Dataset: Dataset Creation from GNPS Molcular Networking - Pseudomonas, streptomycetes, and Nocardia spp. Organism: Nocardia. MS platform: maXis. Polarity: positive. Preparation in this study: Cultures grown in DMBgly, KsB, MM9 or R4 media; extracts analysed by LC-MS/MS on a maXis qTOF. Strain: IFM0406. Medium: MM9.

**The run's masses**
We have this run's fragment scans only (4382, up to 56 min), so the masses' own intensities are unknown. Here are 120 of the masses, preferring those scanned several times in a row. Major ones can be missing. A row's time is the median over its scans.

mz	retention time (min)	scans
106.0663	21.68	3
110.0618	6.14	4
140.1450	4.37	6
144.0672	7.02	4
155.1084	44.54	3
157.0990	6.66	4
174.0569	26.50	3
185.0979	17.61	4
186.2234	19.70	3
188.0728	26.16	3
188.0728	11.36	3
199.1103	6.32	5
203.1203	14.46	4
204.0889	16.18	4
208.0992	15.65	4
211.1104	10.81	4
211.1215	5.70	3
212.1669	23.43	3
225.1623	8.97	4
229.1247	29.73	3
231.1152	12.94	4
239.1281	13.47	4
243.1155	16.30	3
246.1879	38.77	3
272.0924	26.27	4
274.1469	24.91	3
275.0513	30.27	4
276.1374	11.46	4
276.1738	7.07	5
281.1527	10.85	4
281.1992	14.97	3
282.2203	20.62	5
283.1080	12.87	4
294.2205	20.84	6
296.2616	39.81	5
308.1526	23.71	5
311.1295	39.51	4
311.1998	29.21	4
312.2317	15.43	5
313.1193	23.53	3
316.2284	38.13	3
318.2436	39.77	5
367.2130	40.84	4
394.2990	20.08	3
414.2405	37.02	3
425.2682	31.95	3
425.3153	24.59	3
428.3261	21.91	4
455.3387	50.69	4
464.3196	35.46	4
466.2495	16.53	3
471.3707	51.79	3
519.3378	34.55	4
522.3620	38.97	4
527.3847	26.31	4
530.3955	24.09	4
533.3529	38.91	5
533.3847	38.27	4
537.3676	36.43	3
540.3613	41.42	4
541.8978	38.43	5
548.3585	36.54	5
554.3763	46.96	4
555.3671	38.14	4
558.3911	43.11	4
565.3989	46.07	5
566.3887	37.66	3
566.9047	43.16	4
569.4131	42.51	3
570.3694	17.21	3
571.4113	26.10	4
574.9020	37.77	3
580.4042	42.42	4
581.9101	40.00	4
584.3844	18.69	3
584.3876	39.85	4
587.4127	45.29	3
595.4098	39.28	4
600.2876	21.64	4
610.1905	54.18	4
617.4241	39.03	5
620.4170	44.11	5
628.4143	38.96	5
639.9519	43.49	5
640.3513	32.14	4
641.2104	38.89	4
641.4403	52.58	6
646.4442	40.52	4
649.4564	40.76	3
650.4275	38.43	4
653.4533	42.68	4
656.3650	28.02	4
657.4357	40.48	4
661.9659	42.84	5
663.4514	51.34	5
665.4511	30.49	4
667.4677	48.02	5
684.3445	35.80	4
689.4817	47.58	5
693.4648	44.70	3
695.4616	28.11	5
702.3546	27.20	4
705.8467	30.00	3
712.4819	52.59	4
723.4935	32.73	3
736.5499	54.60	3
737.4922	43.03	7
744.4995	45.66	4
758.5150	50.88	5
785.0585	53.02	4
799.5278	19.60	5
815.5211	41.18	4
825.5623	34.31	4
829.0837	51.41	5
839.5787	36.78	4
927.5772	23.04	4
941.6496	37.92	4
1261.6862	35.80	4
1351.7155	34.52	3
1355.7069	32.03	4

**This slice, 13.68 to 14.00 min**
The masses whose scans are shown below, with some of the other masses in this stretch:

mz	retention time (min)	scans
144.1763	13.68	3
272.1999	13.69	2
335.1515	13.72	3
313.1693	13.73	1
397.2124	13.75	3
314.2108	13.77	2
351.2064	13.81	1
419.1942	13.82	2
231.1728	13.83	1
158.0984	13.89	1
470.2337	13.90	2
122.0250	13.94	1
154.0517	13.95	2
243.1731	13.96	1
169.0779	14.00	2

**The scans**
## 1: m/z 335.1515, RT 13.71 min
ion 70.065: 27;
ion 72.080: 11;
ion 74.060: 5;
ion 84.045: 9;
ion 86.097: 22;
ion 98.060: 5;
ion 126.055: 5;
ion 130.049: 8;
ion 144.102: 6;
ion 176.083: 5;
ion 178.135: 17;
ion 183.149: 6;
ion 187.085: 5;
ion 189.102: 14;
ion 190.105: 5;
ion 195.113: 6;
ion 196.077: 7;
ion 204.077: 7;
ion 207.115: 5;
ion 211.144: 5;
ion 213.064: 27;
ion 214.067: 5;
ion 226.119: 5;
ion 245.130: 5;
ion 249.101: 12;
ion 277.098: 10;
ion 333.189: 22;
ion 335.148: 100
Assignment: By mass alone: 130.049 C5H8NO3+, 86.097 C5H12N+, 84.045 C4H6NO+, 74.060 C3H8NO+, 72.080 C4H10N+, 70.065 C4H8N+.

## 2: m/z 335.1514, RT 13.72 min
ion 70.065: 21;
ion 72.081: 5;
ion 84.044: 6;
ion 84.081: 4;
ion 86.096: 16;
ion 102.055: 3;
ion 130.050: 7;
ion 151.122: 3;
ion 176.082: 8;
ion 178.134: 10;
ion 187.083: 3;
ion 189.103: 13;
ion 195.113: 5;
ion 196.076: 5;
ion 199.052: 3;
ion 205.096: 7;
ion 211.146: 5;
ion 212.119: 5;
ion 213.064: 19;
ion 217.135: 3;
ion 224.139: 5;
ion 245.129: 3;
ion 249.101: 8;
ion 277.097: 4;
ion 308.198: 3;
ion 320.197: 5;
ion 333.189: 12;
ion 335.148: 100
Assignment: By mass alone: 130.050 C5H8NO3+, 102.055 C4H8NO2+, 86.096 C5H12N+, 84.081 C5H10N+, 84.044 C4H6NO+, 72.081 C4H10N+, 70.065 C4H8N+.

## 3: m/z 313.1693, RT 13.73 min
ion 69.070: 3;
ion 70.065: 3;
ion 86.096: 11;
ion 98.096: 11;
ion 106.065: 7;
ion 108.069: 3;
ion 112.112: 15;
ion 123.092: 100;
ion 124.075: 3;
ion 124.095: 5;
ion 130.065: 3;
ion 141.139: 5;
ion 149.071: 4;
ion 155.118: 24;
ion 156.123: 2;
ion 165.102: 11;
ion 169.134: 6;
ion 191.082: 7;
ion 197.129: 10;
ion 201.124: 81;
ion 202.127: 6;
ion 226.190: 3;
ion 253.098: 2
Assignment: Ranked ion formulas (unconfirmed): C15H26N2O3P+, score 0.71. The first would be C15H25N2O3P as [M+H]+. Under C15H26N2O3P+: peaks explained: 141.139 C8H17N2+, 123.092 C7H11N2+, 112.112 C7H14N+, 106.065 C7H8N+, 98.096 C6H12N+, 86.096 C5H12N+.

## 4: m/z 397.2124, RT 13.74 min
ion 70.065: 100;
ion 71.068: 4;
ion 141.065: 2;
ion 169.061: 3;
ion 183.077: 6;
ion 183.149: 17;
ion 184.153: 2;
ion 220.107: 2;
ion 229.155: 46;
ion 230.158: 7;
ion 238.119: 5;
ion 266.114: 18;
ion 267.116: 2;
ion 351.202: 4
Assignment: Likely formula C18H28N4O6 ([M+H]+, ion C18H29N4O6+). Confidence 0.90. Likely class: Polypeptides.
Candidates for C18H28N4O6 [M+H]+, with the chance of each:
  CCC(C)C(NC(=O)C1CCCN1C(=O)CNC(=O)C1CCC(=O)N1)C(=O)O (in silico), p=11%
  CC(C)CC(NC(=O)C1CCCN1C(=O)CNC(=O)C1CCC(=O)N1)C(=O)O (in silico), p=3%
  something else, p=86%
Peak assignments:
  70.065 C4H8N+
  183.077 C8H11N2O3+
  183.149 C10H19N2O+
  229.155 C11H21N2O3+
  238.119 C11H16N3O3+
  266.114 C12H16N3O4+

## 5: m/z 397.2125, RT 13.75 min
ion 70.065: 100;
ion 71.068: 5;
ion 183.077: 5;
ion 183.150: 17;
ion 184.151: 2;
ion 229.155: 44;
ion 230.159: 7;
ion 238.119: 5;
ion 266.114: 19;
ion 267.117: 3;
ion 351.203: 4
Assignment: Likely formula C18H28N4O6 ([M+H]+, ion C18H29N4O6+). Confidence 0.90. Likely class: Polypeptides.
Candidates for C18H28N4O6 [M+H]+, with the chance of each:
  CCC(C)C(NC(=O)C1CCCN1C(=O)CNC(=O)C1CCC(=O)N1)C(=O)O (in silico), p=11%
  CC(C)CC(NC(=O)C1CCCN1C(=O)CNC(=O)C1CCC(=O)N1)C(=O)O (in silico), p=3%
  something else, p=86%
Peak assignments:
  70.065 C4H8N+
  183.077 C8H11N2O3+
  183.150 C10H19N2O+
  229.155 C11H21N2O3+
  238.119 C11H16N3O3+
  266.114 C12H16N3O4+
  351.203 C17H27N4O4+ (loss of CH2O2)

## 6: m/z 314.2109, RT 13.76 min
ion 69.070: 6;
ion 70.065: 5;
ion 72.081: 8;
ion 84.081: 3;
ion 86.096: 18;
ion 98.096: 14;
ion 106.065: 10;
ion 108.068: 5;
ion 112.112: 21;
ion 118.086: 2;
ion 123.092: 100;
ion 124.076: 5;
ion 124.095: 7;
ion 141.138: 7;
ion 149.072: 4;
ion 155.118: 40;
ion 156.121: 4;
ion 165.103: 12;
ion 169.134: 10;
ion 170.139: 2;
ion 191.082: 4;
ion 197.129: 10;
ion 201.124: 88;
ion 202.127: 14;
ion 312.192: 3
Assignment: Ranked ion formulas (unconfirmed): C15H28N3O4+, score 0.22. By mass alone: 141.138 C8H17N2+, 123.092 C7H11N2+, 112.112 C7H14N+, 106.065 C7H8N+, 98.096 C6H12N+, 86.096 C5H12N+, 72.081 C4H10N+, 69.070 C5H9+.

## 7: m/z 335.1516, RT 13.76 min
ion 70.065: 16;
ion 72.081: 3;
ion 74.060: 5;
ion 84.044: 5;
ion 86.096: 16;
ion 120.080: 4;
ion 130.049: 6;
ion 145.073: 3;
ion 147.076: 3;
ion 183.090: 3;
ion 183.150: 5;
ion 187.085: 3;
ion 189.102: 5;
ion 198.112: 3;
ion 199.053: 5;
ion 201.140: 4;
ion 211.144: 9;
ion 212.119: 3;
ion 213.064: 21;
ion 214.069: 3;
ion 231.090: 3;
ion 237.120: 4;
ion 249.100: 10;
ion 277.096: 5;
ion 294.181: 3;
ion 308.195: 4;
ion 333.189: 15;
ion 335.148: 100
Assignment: By mass alone: 147.076 C5H11N2O3+, 130.049 C5H8NO3+, 86.096 C5H12N+, 84.044 C4H6NO+, 74.060 C3H8NO+, 72.081 C4H10N+, 70.065 C4H8N+.

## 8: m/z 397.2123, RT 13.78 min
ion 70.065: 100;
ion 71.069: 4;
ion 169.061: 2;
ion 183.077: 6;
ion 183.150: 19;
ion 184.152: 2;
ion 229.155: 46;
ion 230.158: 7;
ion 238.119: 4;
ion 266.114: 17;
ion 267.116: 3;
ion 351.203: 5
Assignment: Likely formula C18H28N4O6 ([M+H]+, ion C18H29N4O6+). Confidence 0.91. Likely class: Polypeptides.
Candidates for C18H28N4O6 [M+H]+, with the chance of each:
  CCC(C)C(NC(=O)C1CCCN1C(=O)CNC(=O)C1CCC(=O)N1)C(=O)O (in silico), p=11%
  CC(C)CC(NC(=O)C1CCCN1C(=O)CNC(=O)C1CCC(=O)N1)C(=O)O (in silico), p=3%
  something else, p=86%
Peak assignments:
  70.065 C4H8N+
  183.077 C8H11N2O3+
  183.150 C10H19N2O+
  229.155 C11H21N2O3+
  238.119 C11H16N3O3+
  266.114 C12H16N3O4+
  351.203 C17H27N4O4+ (loss of CH2O2)

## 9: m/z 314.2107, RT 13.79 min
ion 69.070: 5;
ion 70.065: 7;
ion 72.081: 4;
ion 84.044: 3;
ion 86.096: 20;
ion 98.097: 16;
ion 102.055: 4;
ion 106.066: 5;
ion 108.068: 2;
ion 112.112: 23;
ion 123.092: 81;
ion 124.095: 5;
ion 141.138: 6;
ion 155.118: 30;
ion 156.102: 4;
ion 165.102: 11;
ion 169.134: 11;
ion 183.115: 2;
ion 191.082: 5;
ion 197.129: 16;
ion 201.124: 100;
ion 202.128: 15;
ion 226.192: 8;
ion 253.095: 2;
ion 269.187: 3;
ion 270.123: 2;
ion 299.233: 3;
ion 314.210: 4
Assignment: Ranked ion formulas (unconfirmed): C15H28N3O4+, score 0.82. The first would be C15H27N3O4 as [M+H]+. Under C15H28N3O4+: assigned product ions: 226.192 C12H24N3O+, 201.124 C9H17N2O3+, 197.129 C10H17N2O2+, 169.134 C9H17N2O+, 165.102 C9H13N2O+, 156.102 C8H14NO2+, 155.118 C8H15N2O+, 141.138 C8H17N2+, 123.092 C7H11N2+, 112.112 C7H14N+, 106.066 C7H8N+, 98.097 C6H12N+, 86.096 C5H12N+, 72.081 C4H10N+, 70.065 C4H8N+, 69.070 C5H9+.

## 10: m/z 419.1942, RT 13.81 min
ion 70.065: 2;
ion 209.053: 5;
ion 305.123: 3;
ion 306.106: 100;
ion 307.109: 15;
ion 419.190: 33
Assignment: Appears at about the same time as scan 4, and the two masses fit one molecule, C18H28N4O6, as [M+H]+ there and [M+Na]+ here. The ion is then C18H28N4NaO6+.
Candidates for C18H28N4O6 [M+Na]+, with the chance of each:
  CCC(C)C(NC(=O)C1CCCN1C(=O)CNC(=O)C1CCC(=O)N1)C(=O)O (in silico), p=10%
  CC(C)CC(NC(=O)C1CCCN1C(=O)CNC(=O)C1CCC(=O)N1)C(=O)O (in silico), p=4%
  something else, p=86%
Peak assignments:
  306.106 C12H17N3NaO5+
  419.190 C18H28N4NaO6+ (precursor)

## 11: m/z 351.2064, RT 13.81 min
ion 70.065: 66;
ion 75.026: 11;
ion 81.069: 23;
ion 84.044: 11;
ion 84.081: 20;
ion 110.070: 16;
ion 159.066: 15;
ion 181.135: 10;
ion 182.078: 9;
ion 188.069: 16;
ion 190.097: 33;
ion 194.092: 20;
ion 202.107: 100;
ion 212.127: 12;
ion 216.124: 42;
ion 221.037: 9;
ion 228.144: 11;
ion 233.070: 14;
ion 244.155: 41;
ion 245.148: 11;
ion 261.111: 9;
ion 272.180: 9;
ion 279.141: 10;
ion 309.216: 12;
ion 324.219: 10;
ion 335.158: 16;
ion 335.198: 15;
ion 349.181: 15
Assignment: Ranked ion formulas (unconfirmed): C17H27N4O4+, score 0.17. By mass alone: 84.081 C5H10N+, 84.044 C4H6NO+, 70.065 C4H8N+.

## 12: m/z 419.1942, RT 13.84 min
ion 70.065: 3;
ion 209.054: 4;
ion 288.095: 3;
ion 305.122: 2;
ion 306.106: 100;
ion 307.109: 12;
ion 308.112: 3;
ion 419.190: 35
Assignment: Comes out with scan 4, and the two masses fit one molecule, C18H28N4O6, as [M+H]+ there and [M+Na]+ here. That would make the ion C18H28N4NaO6+.
Candidates for C18H28N4O6 [M+Na]+, with the chance of each:
  CCC(C)C(NC(=O)C1CCCN1C(=O)CNC(=O)C1CCC(=O)N1)C(=O)O (in silico), p=10%
  CC(C)CC(NC(=O)C1CCCN1C(=O)CNC(=O)C1CCC(=O)N1)C(=O)O (in silico), p=4%
  something else, p=86%
Peak assignments:
  209.054 C7H10N2NaO4+
  306.106 C12H17N3NaO5+
  419.190 C18H28N4NaO6+ (precursor)

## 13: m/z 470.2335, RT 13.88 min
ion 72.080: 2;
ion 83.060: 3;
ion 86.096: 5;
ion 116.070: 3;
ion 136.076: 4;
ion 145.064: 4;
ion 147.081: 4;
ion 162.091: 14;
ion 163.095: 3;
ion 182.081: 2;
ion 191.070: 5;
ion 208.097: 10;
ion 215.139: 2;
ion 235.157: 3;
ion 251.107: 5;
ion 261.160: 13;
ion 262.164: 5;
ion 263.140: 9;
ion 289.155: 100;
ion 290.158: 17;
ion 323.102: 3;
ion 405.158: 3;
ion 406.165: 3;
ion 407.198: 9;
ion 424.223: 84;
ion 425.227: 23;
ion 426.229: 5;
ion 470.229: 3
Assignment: Likely formula C25H31N3O6 ([M+H]+, ion C25H32N3O6+). Confidence 0.85.
Peak assignments:
  86.096 C5H12N+
  147.081 C10H11O+
  162.091 C10H12NO+
  191.070 C11H11O3+
  208.097 C11H14NO3+
  251.107 C17H15O2+
  261.160 C15H21N2O2+
  263.140 C14H19N2O3+
  289.155 C16H21N2O3+
  407.198 C24H27N2O4+ (loss of CH5NO2)
  424.223 C24H30N3O4+ (loss of CH2O2)
  470.229 C25H32N3O6+ (precursor)

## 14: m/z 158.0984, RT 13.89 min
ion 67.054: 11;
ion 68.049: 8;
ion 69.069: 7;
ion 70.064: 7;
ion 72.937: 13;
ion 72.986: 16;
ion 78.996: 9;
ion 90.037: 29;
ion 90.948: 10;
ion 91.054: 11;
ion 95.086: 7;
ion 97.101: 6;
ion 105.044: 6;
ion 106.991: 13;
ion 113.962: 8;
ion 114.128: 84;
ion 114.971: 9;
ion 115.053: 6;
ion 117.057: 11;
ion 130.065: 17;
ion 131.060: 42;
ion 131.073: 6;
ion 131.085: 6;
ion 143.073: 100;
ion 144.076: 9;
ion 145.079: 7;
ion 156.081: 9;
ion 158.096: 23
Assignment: Likely formula C11H11N ([M+H]+, ion C11H12N+). Some main peaks are unassigned, so the spectrum may be mixed.

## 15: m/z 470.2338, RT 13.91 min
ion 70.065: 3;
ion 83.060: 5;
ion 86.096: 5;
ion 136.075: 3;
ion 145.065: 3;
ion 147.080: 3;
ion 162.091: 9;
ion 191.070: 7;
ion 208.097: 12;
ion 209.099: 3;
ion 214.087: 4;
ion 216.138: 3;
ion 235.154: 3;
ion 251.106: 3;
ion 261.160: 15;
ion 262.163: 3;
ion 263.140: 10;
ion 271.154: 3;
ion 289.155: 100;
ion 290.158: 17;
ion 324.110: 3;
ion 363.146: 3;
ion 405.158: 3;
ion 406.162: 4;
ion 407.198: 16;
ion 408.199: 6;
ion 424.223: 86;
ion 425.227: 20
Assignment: Likely formula C25H31N3O6 ([M+H]+, ion C25H32N3O6+). Confidence 0.85.
Peak assignments:
  83.060 C4H7N2+
  86.096 C5H12N+
  162.091 C10H12NO+
  191.070 C11H11O3+
  208.097 C11H14NO3+
  261.160 C15H21N2O2+
  263.140 C14H19N2O3+
  289.155 C16H21N2O3+
  407.198 C24H27N2O4+ (loss of CH5NO2)
  424.223 C24H30N3O4+ (loss of CH2O2)

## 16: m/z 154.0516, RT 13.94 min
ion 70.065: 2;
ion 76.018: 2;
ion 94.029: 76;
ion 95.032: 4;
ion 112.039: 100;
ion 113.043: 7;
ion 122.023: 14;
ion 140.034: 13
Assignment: Likely formula C7H7NO3 ([M+H]+, ion C7H8NO3+). Confidence 0.98.
Peak assignments:
  94.029 C5H4NO+ (loss of C2H4O2)
  112.039 C5H6NO2+ (loss of C2H2O)
  122.023 C6H4NO2+ (loss of CH4O)
  140.034 C6H6NO3+ (loss of CH2)

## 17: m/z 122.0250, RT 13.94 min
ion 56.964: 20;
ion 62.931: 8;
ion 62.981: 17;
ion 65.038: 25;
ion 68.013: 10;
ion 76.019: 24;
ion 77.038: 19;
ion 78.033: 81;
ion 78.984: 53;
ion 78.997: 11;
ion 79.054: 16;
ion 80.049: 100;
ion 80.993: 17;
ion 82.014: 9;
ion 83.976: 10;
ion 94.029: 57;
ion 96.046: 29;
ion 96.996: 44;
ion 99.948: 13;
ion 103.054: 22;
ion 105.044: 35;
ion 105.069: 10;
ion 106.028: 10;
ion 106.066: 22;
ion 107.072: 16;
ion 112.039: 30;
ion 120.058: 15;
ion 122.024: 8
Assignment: The ion is C6H4NO2+. Some main peaks are unassigned, so the spectrum may be mixed.

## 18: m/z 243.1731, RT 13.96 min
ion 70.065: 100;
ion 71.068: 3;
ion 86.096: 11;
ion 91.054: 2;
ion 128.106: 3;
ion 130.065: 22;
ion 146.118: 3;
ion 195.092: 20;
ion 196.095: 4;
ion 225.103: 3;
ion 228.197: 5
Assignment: Likely formula C12H22N2O3 ([M+H]+, ion C12H23N2O3+). Confidence 0.92. Likely class: Carboxylic acids and derivatives.
Peak assignments:
  70.065 C4H8N+
  86.096 C5H12N+
  130.065 C9H8N+

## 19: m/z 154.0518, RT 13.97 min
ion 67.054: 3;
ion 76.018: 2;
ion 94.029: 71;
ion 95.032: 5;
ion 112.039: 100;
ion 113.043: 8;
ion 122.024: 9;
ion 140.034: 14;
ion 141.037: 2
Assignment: Likely formula C7H7NO3 ([M+H]+, ion C7H8NO3+). Confidence 0.98.
Peak assignments:
  94.029 C5H4NO+ (loss of C2H4O2)
  112.039 C5H6NO2+ (loss of C2H2O)
  122.024 C6H4NO2+ (loss of CH4O)
  140.034 C6H6NO3+ (loss of CH2)

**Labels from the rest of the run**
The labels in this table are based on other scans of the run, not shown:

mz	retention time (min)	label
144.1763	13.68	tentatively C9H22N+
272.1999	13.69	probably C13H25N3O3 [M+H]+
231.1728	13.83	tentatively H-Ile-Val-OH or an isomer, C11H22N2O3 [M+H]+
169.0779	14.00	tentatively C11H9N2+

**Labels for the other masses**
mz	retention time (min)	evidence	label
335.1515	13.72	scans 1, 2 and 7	unknown
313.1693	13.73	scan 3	unknown
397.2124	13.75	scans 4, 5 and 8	probably C18H28N4O6 [M+H]+
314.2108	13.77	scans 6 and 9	unknown
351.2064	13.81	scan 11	unknown
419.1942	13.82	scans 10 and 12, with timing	probably [M+Na]+ of the molecule that gives 397.2124 (C18H28N4O6)
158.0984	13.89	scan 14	probably C11H11N [M+H]+ (the spectrum may be mixed)
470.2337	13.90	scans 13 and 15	probably C25H31N3O6 [M+H]+
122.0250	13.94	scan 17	probably C6H4NO2+ (the spectrum may be mixed)
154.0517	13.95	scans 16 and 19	probably C7H7NO3 [M+H]+
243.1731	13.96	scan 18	probably C12H22N2O3 [M+H]+

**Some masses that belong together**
- At 13.75 min, 2 masses probably come from one molecule, C18H28N4O6: 397.2124 [M+H]+ and 419.1942 [M+Na]+.